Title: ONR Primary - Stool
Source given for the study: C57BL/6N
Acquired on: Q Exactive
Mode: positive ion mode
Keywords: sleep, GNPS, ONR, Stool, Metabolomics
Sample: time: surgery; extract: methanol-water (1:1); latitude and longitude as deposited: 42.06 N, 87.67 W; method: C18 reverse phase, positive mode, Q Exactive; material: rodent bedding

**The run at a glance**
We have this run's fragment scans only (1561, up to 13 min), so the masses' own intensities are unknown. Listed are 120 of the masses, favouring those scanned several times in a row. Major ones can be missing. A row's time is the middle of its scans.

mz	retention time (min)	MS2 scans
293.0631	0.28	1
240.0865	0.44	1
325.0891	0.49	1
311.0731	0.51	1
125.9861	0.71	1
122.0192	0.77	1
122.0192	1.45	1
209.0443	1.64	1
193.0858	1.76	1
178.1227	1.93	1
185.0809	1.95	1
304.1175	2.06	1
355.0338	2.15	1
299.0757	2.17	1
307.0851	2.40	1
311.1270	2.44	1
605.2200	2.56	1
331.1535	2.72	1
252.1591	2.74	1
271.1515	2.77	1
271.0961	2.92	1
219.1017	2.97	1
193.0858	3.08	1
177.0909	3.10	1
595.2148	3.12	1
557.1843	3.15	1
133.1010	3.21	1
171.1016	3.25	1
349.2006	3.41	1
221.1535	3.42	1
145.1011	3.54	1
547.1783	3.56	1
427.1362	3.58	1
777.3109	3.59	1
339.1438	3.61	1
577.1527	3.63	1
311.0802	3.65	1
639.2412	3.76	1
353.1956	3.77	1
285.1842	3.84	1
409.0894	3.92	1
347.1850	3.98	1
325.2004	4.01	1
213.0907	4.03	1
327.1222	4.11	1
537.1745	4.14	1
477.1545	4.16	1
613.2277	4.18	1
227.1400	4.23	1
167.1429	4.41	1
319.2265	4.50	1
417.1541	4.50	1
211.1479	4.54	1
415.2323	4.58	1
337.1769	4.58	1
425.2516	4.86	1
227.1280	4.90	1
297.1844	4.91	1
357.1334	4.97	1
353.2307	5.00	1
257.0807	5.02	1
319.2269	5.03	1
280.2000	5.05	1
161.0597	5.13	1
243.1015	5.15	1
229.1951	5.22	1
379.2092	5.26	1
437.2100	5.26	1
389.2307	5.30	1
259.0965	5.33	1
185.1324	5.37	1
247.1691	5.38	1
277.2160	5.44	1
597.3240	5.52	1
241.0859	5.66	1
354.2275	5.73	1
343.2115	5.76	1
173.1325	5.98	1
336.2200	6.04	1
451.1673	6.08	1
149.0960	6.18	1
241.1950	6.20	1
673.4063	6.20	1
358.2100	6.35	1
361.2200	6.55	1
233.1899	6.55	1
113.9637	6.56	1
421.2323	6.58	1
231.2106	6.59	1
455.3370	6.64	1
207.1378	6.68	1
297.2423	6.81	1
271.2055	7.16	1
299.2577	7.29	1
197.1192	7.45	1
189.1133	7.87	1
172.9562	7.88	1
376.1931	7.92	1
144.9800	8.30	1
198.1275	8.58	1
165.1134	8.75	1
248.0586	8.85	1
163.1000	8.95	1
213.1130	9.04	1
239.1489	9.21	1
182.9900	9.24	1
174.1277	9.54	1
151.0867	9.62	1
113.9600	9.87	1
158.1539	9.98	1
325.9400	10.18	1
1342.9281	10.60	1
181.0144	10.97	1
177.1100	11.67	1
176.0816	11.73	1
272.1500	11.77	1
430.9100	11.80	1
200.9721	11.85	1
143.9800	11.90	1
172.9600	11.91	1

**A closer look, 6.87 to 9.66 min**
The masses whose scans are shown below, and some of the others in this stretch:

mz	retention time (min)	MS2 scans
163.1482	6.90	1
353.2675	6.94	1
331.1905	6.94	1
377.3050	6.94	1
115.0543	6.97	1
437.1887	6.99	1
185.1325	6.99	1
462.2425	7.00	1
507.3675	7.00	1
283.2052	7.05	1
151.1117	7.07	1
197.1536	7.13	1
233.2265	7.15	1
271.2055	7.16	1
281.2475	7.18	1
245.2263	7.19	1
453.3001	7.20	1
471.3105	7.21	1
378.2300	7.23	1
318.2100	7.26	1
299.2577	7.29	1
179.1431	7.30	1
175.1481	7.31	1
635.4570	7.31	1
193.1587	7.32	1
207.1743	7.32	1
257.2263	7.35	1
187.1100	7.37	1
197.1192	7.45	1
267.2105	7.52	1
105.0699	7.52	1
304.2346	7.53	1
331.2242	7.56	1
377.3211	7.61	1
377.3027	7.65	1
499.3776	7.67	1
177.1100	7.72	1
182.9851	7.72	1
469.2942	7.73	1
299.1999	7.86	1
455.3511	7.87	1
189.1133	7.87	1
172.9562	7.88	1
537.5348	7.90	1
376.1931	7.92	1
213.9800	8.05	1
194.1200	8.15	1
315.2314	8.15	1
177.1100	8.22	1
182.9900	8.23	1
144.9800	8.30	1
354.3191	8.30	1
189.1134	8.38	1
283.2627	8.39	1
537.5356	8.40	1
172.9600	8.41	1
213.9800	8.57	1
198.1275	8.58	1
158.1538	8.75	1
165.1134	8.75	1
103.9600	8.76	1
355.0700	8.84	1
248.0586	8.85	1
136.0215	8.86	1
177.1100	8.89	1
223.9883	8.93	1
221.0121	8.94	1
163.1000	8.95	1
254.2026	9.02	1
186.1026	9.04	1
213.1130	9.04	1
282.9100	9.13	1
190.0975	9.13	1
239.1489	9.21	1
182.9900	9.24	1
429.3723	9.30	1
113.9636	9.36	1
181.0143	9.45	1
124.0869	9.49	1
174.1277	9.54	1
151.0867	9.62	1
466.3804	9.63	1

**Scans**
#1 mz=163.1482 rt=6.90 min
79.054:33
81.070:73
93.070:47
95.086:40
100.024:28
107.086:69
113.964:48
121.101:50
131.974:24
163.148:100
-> Composition C12H19+; not identified further.
Peaks:
m/z 163.148 C12H19+ (precursor)
m/z 121.101 C9H13+ loss of C3H6
m/z 107.086 C8H11+ loss of C4H8
m/z 95.086 C7H11+ loss of C5H8
m/z 93.070 C7H9+ loss of C5H10
m/z 81.070 C6H9+ loss of C6H10
m/z 79.054 C6H7+ loss of C6H12

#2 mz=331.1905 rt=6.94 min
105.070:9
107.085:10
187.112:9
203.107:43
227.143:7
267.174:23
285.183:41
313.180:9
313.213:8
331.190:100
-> Composition C20H27O4+; not identified further.
Peaks:
m/z 331.190 C20H27O4+ (precursor)
m/z 313.180 C20H25O3+ loss of H2O
m/z 267.174 C19H23O+ loss of CH2O2 + H2O
m/z 227.143 C16H19O+ loss of C4H8O3
m/z 203.107 C13H15O2+ loss of C7H12O2
m/z 187.112 C13H15O+ loss of C7H12O3
m/z 107.085 C8H11+
m/z 105.070 C8H9+

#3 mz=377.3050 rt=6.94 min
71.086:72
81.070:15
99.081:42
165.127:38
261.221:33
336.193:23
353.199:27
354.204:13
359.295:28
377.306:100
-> Composition C24H41O3+; not identified further.
Peaks:
m/z 377.306 C24H41O3+ (precursor)
m/z 359.295 C24H39O2+ loss of H2O
m/z 261.221 C18H29O+ loss of C6H12O2
m/z 165.127 C11H17O+
m/z 99.081 C6H11O+
m/z 81.070 C6H9+
m/z 71.086 C5H11+

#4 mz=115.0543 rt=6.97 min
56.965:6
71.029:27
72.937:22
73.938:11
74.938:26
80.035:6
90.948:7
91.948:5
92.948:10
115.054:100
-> No formula scored well. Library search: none.

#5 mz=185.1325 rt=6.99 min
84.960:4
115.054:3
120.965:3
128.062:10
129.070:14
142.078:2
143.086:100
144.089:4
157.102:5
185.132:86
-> Composition C14H17+; not identified further.
Peaks:
m/z 185.132 C14H17+ (precursor)
m/z 157.102 C12H13+ loss of C2H4
m/z 143.086 C11H11+ loss of C3H6
m/z 129.070 C10H9+ loss of C4H8

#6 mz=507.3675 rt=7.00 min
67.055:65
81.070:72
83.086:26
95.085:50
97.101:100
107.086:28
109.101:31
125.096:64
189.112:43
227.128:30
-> Composition C30H51O6+; not identified further.
Peaks:
m/z 227.128 C12H19O4+
m/z 189.112 C9H17O4+
m/z 125.096 C8H13O+
m/z 109.101 C8H13+
m/z 107.086 C8H11+
m/z 97.101 C7H13+
m/z 95.085 C7H11+
m/z 83.086 C6H11+
m/z 81.070 C6H9+
m/z 67.055 C5H7+

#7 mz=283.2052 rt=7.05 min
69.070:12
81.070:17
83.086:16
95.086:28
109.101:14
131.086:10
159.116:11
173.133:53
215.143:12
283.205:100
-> Likely formula C20H26O ([M+H]+, ion C20H27O+).
Peaks:
m/z 283.205 C20H27O+ (precursor)
m/z 215.143 C15H19O+ loss of C5H8
m/z 173.133 C13H17+ loss of C7H10O
m/z 159.116 C12H15+ loss of C8H12O
m/z 131.086 C10H11+ loss of C10H16O
m/z 109.101 C8H13+ loss of C12H14O
m/z 95.086 C7H11+ loss of C13H16O
m/z 83.086 C6H11+
m/z 81.070 C6H9+
m/z 69.070 C5H9+
Chance of each structure for C20H26O [M+H]+:
0.32 3,4-didehydroretinal, CC(C=CC=C(C)C=CC1=C(C)C=CCC1(C)C)=CC=O
0.15 CC(C#CC1=C(C)CCCC1(C)C)=CC=CC(C)=CC=O
0.14 CC(C#CC1C(C)=CCCC1(C)C)=CC=CC(C)=CC=O
0.39 something else

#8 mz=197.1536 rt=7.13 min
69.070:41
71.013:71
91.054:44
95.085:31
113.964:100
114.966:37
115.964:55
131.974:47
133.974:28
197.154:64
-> Composition C12H21O2+; not identified further. This scan alone may not settle the call.

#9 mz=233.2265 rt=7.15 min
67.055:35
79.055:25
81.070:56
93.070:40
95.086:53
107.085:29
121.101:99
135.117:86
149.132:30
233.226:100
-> Composition C17H29+; not identified further.
Peaks:
m/z 233.226 C17H29+ (precursor)
m/z 149.132 C11H17+ loss of C6H12
m/z 135.117 C10H15+ loss of C7H14
m/z 121.101 C9H13+ loss of C8H16
m/z 107.085 C8H11+ loss of C9H18
m/z 95.086 C7H11+ loss of C10H18
m/z 93.070 C7H9+ loss of C10H20
m/z 81.070 C6H9+ loss of C11H20
m/z 79.055 C6H7+ loss of C11H22
m/z 67.055 C5H7+ loss of C12H22

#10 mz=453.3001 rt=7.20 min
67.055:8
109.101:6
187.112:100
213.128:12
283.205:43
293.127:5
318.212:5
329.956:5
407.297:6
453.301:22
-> Tentative composition C29H41O4+.
Peaks:
m/z 453.301 C29H41O4+ (precursor)
m/z 213.128 C15H17O+
m/z 187.112 C13H15O+
m/z 109.101 C8H13+
m/z 67.055 C5H7+

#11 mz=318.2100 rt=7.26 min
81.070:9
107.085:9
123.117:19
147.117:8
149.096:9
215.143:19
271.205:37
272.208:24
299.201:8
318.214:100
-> By mass alone: 123.117 C9H15+, 107.085 C8H11+, 81.070 C6H9+. No formula scored well. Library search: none.

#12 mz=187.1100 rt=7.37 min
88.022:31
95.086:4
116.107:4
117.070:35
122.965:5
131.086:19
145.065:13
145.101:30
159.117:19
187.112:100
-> Likely formula C13H14O ([M+H]+, ion C13H15O+).
Peaks:
m/z 187.112 C13H15O+ (precursor)
m/z 159.117 C12H15+ loss of CO
m/z 145.101 C11H13+ loss of C2H2O
m/z 145.065 C10H9O+ loss of C3H6
m/z 131.086 C10H11+ loss of C3H4O
m/z 117.070 C9H9+ loss of C4H6O
m/z 95.086 C7H11+ loss of C6H4O

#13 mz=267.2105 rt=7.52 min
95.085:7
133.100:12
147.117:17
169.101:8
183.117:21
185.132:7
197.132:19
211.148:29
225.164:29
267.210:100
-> Composition C20H27+; not identified further.
Peaks:
m/z 267.210 C20H27+ (precursor)
m/z 225.164 C17H21+ loss of C3H6
m/z 211.148 C16H19+ loss of C4H8
m/z 197.132 C15H17+ loss of C5H10
m/z 185.132 C14H17+ loss of C6H10
m/z 183.117 C14H15+ loss of C6H12
m/z 169.101 C13H13+ loss of C7H14
m/z 147.117 C11H15+ loss of C9H12
m/z 133.100 C10H13+ loss of C10H14
m/z 95.085 C7H11+ loss of C13H16

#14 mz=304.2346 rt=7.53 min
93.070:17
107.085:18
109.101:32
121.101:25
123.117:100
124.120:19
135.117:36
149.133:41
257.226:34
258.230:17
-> Tentative composition C20H31O2+. What was isolated is the M+1 isotope of that ion.

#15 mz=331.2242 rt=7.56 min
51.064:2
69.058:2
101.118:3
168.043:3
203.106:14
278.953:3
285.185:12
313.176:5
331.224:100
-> Tentative composition C19H32NaO3+. This ion alone may not settle the call.

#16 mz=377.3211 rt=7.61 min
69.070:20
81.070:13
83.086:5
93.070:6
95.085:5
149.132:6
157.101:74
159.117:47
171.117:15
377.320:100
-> Composition C28H41+; not identified further.
Peaks:
m/z 377.320 C28H41+ (precursor)
m/z 171.117 C13H15+
m/z 159.117 C12H15+
m/z 157.101 C12H13+
m/z 149.132 C11H17+
m/z 95.085 C7H11+
m/z 93.070 C7H9+
m/z 83.086 C6H11+
m/z 81.070 C6H9+
m/z 69.070 C5H9+
Chance of each structure for C28H44O2 [M+H-2H2O]+:
0.06 CC1=C(C=CC2=CCCC3(C)C2CCC3C(C)C=CC(C)C(C)C)CC(O)CC1O
0.05 CC(C)C(C)C=CC(C)C1CCC2C3=C(CCC21C)C1(C)CCC(O)CC1(O)C=C3 (in silico)
0.89 something else

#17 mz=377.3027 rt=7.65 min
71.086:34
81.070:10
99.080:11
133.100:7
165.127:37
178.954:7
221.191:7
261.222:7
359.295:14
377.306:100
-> By mass alone: 165.127 C11H17O+, 99.080 C6H11O+, 81.070 C6H9+, 71.086 C5H11+. No formula scored well. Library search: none.

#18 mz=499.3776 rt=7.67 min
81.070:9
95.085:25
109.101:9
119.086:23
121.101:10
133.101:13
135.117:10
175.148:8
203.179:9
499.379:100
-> Composition C32H51O4+; not identified further.
Peaks:
m/z 499.379 C32H51O4+ (precursor)
m/z 203.179 C15H23+
m/z 175.148 C13H19+
m/z 135.117 C10H15+
m/z 133.101 C10H13+
m/z 121.101 C9H13+
m/z 119.086 C9H11+
m/z 109.101 C8H13+
m/z 95.085 C7H11+
m/z 81.070 C6H9+

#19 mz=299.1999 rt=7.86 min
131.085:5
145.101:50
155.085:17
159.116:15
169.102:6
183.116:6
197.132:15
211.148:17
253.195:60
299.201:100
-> Composition C20H27O2+; not identified further.
Peaks:
m/z 299.201 C20H27O2+ (precursor)
m/z 253.195 C19H25+ loss of CH2O2
m/z 211.148 C16H19+ loss of C4H8O2
m/z 197.132 C15H17+ loss of C5H10O2
m/z 183.116 C14H15+ loss of C6H12O2
m/z 169.102 C13H13+ loss of C7H14O2
m/z 159.116 C12H15+ loss of C8H12O2
m/z 155.085 C12H11+ loss of C8H16O2
m/z 145.101 C11H13+ loss of C9H14O2
m/z 131.085 C10H11+ loss of C10H16O2

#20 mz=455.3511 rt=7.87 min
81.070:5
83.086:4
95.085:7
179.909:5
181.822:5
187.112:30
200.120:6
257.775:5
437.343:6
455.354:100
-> Composition C30H47O3+; not identified further.
Peaks:
m/z 455.354 C30H47O3+ (precursor)
m/z 437.343 C30H45O2+ loss of H2O
m/z 200.120 C14H16O+•
m/z 187.112 C13H15O+
m/z 95.085 C7H11+
m/z 83.086 C6H11+
m/z 81.070 C6H9+

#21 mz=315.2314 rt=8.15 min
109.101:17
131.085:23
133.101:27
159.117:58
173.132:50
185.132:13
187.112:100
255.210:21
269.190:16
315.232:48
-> Tentatively Methyl dehydroabietate, COC(=O)C1(C)CCCC2(C)c3ccc(C(C)C)cc3CCC12 or a related isomer (C21H30O2, [M+H]+).
Peaks:
m/z 315.232 C21H31O2+ (precursor)
m/z 269.190 C19H25O+ loss of C2H6O
m/z 255.210 C19H27+ loss of C2H4O2
m/z 187.112 C13H15O+ loss of C8H16O
m/z 185.132 C14H17+ loss of C7H14O2
m/z 173.132 C13H17+ loss of C8H14O2
m/z 159.117 C12H15+ loss of C9H16O2
m/z 133.101 C10H13+ loss of C11H18O2
m/z 131.085 C10H11+ loss of C11H20O2
m/z 109.101 C8H13+
Chance of each structure for C21H30O2 [M+H]+:
0.41 Methyl dehydroabietate, COC(=O)C1(C)CCCC2(C)c3ccc(C(C)C)cc3CCC12
0.03 Cc1cc2c(cc1C(C)C)CCC1C(C)(C(=O)O)CCCC21C
0.56 something else

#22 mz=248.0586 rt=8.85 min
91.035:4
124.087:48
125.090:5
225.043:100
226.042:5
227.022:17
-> Reads as siloxane background ion.

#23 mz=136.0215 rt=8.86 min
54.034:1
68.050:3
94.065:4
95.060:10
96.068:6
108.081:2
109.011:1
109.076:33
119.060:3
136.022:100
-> Tentative composition C7H6NS+. This scan alone may not settle the call.

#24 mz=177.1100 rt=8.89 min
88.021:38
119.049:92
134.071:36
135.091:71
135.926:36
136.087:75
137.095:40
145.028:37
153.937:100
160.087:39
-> No formula scored well. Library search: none.

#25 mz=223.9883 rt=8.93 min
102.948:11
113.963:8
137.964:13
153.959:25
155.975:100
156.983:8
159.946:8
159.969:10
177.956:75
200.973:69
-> Reads as inorganic or metal-containing ion.

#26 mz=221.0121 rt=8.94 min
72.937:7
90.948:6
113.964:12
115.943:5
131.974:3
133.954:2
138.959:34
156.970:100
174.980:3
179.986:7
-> Reads as inorganic or metal-containing ion.

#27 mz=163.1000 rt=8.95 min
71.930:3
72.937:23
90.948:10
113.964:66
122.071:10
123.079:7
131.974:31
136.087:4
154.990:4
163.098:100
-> No formula scored well. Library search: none.

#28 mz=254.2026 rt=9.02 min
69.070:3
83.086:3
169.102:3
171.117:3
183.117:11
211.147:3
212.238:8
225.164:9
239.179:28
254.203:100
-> No formula scored well. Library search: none.

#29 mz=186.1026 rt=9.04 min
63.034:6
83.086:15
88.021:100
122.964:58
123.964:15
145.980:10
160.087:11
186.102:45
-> By mass alone: 160.087 C9H10N3+. No formula scored well. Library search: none.

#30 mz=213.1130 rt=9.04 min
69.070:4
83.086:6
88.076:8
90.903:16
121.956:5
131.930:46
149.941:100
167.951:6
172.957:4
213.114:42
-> Reads as inorganic or metal-containing ion.

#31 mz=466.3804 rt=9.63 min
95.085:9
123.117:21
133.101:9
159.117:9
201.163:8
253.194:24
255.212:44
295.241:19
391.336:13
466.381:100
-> By mass alone: 159.117 C12H15+, 133.101 C10H13+, 123.117 C9H15+, 95.085 C7H11+. Tentative formulas, best first: C28H53NO2P+, score 0.08. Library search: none.

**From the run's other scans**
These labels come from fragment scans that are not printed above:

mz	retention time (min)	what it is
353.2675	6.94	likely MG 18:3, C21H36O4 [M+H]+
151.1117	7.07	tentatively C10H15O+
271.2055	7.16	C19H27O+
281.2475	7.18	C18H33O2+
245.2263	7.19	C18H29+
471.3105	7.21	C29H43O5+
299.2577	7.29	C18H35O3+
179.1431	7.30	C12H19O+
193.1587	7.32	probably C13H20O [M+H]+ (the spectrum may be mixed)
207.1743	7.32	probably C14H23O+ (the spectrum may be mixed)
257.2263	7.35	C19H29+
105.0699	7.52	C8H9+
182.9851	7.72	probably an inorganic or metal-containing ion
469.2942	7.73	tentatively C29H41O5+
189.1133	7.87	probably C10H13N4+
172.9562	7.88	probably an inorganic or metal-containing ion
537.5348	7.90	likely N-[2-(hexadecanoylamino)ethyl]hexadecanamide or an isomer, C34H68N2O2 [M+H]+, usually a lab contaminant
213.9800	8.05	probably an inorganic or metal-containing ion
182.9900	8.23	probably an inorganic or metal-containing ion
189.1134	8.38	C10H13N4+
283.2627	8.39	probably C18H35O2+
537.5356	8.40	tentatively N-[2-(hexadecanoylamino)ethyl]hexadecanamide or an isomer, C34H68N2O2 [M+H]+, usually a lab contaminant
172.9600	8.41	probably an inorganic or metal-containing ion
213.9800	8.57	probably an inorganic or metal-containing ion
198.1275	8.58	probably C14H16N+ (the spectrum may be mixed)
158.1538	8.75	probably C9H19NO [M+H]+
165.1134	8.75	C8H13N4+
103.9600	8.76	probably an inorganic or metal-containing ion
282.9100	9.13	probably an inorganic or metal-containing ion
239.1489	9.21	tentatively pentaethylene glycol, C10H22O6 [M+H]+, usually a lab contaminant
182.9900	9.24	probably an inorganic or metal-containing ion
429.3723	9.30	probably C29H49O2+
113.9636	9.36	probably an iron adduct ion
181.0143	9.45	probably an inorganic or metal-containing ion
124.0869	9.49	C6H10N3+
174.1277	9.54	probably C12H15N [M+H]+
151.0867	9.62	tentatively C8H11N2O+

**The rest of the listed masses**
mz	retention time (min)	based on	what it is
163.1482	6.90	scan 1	C12H19+
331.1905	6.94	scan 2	C20H27O4+
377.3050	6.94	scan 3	C24H41O3+
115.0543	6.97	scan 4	not assigned
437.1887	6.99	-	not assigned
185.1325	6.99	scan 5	C14H17+
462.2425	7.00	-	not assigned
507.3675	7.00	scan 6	C30H51O6+
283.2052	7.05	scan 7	probably C20H26O [M+H]+
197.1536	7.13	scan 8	probably C12H21O2+
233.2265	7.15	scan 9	C17H29+
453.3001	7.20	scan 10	tentatively C29H41O4+
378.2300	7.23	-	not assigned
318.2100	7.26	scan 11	not assigned
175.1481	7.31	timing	probably [M+H-H2O]+ of the molecule that gives 193.1587 (C13H20O)
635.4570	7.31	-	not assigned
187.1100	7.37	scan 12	probably C13H14O [M+H]+
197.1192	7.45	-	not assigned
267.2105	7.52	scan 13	C20H27+
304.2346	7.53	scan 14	perhaps an isotope peak of C20H31O2+
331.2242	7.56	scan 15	tentatively C19H32NaO3+
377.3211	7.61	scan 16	C28H41+
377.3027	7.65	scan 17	not assigned
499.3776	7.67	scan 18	C32H51O4+
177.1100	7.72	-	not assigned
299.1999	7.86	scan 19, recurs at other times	C20H27O2+ (perhaps background, or a peak's tail)
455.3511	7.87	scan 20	C30H47O3+
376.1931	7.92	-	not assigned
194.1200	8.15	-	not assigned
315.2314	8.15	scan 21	tentatively Methyl dehydroabietate or an isomer, C21H30O2 [M+H]+
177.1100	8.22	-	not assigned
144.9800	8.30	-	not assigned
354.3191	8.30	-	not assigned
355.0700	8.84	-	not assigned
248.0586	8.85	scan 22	probably a siloxane background ion
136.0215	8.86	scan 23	tentatively C7H6NS+
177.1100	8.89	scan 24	not assigned
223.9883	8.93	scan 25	probably an inorganic or metal-containing ion
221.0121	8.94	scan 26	probably an inorganic or metal-containing ion
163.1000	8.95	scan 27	not assigned
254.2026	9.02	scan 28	not assigned
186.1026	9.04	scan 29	not assigned
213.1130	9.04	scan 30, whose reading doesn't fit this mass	not assigned
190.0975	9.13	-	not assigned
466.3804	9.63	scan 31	not assigned

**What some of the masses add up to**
- At 7.32 min, 2 masses probably come from one molecule, C13H20O: 193.1587 [M+H]+ and 175.1481 [M+H-H2O]+.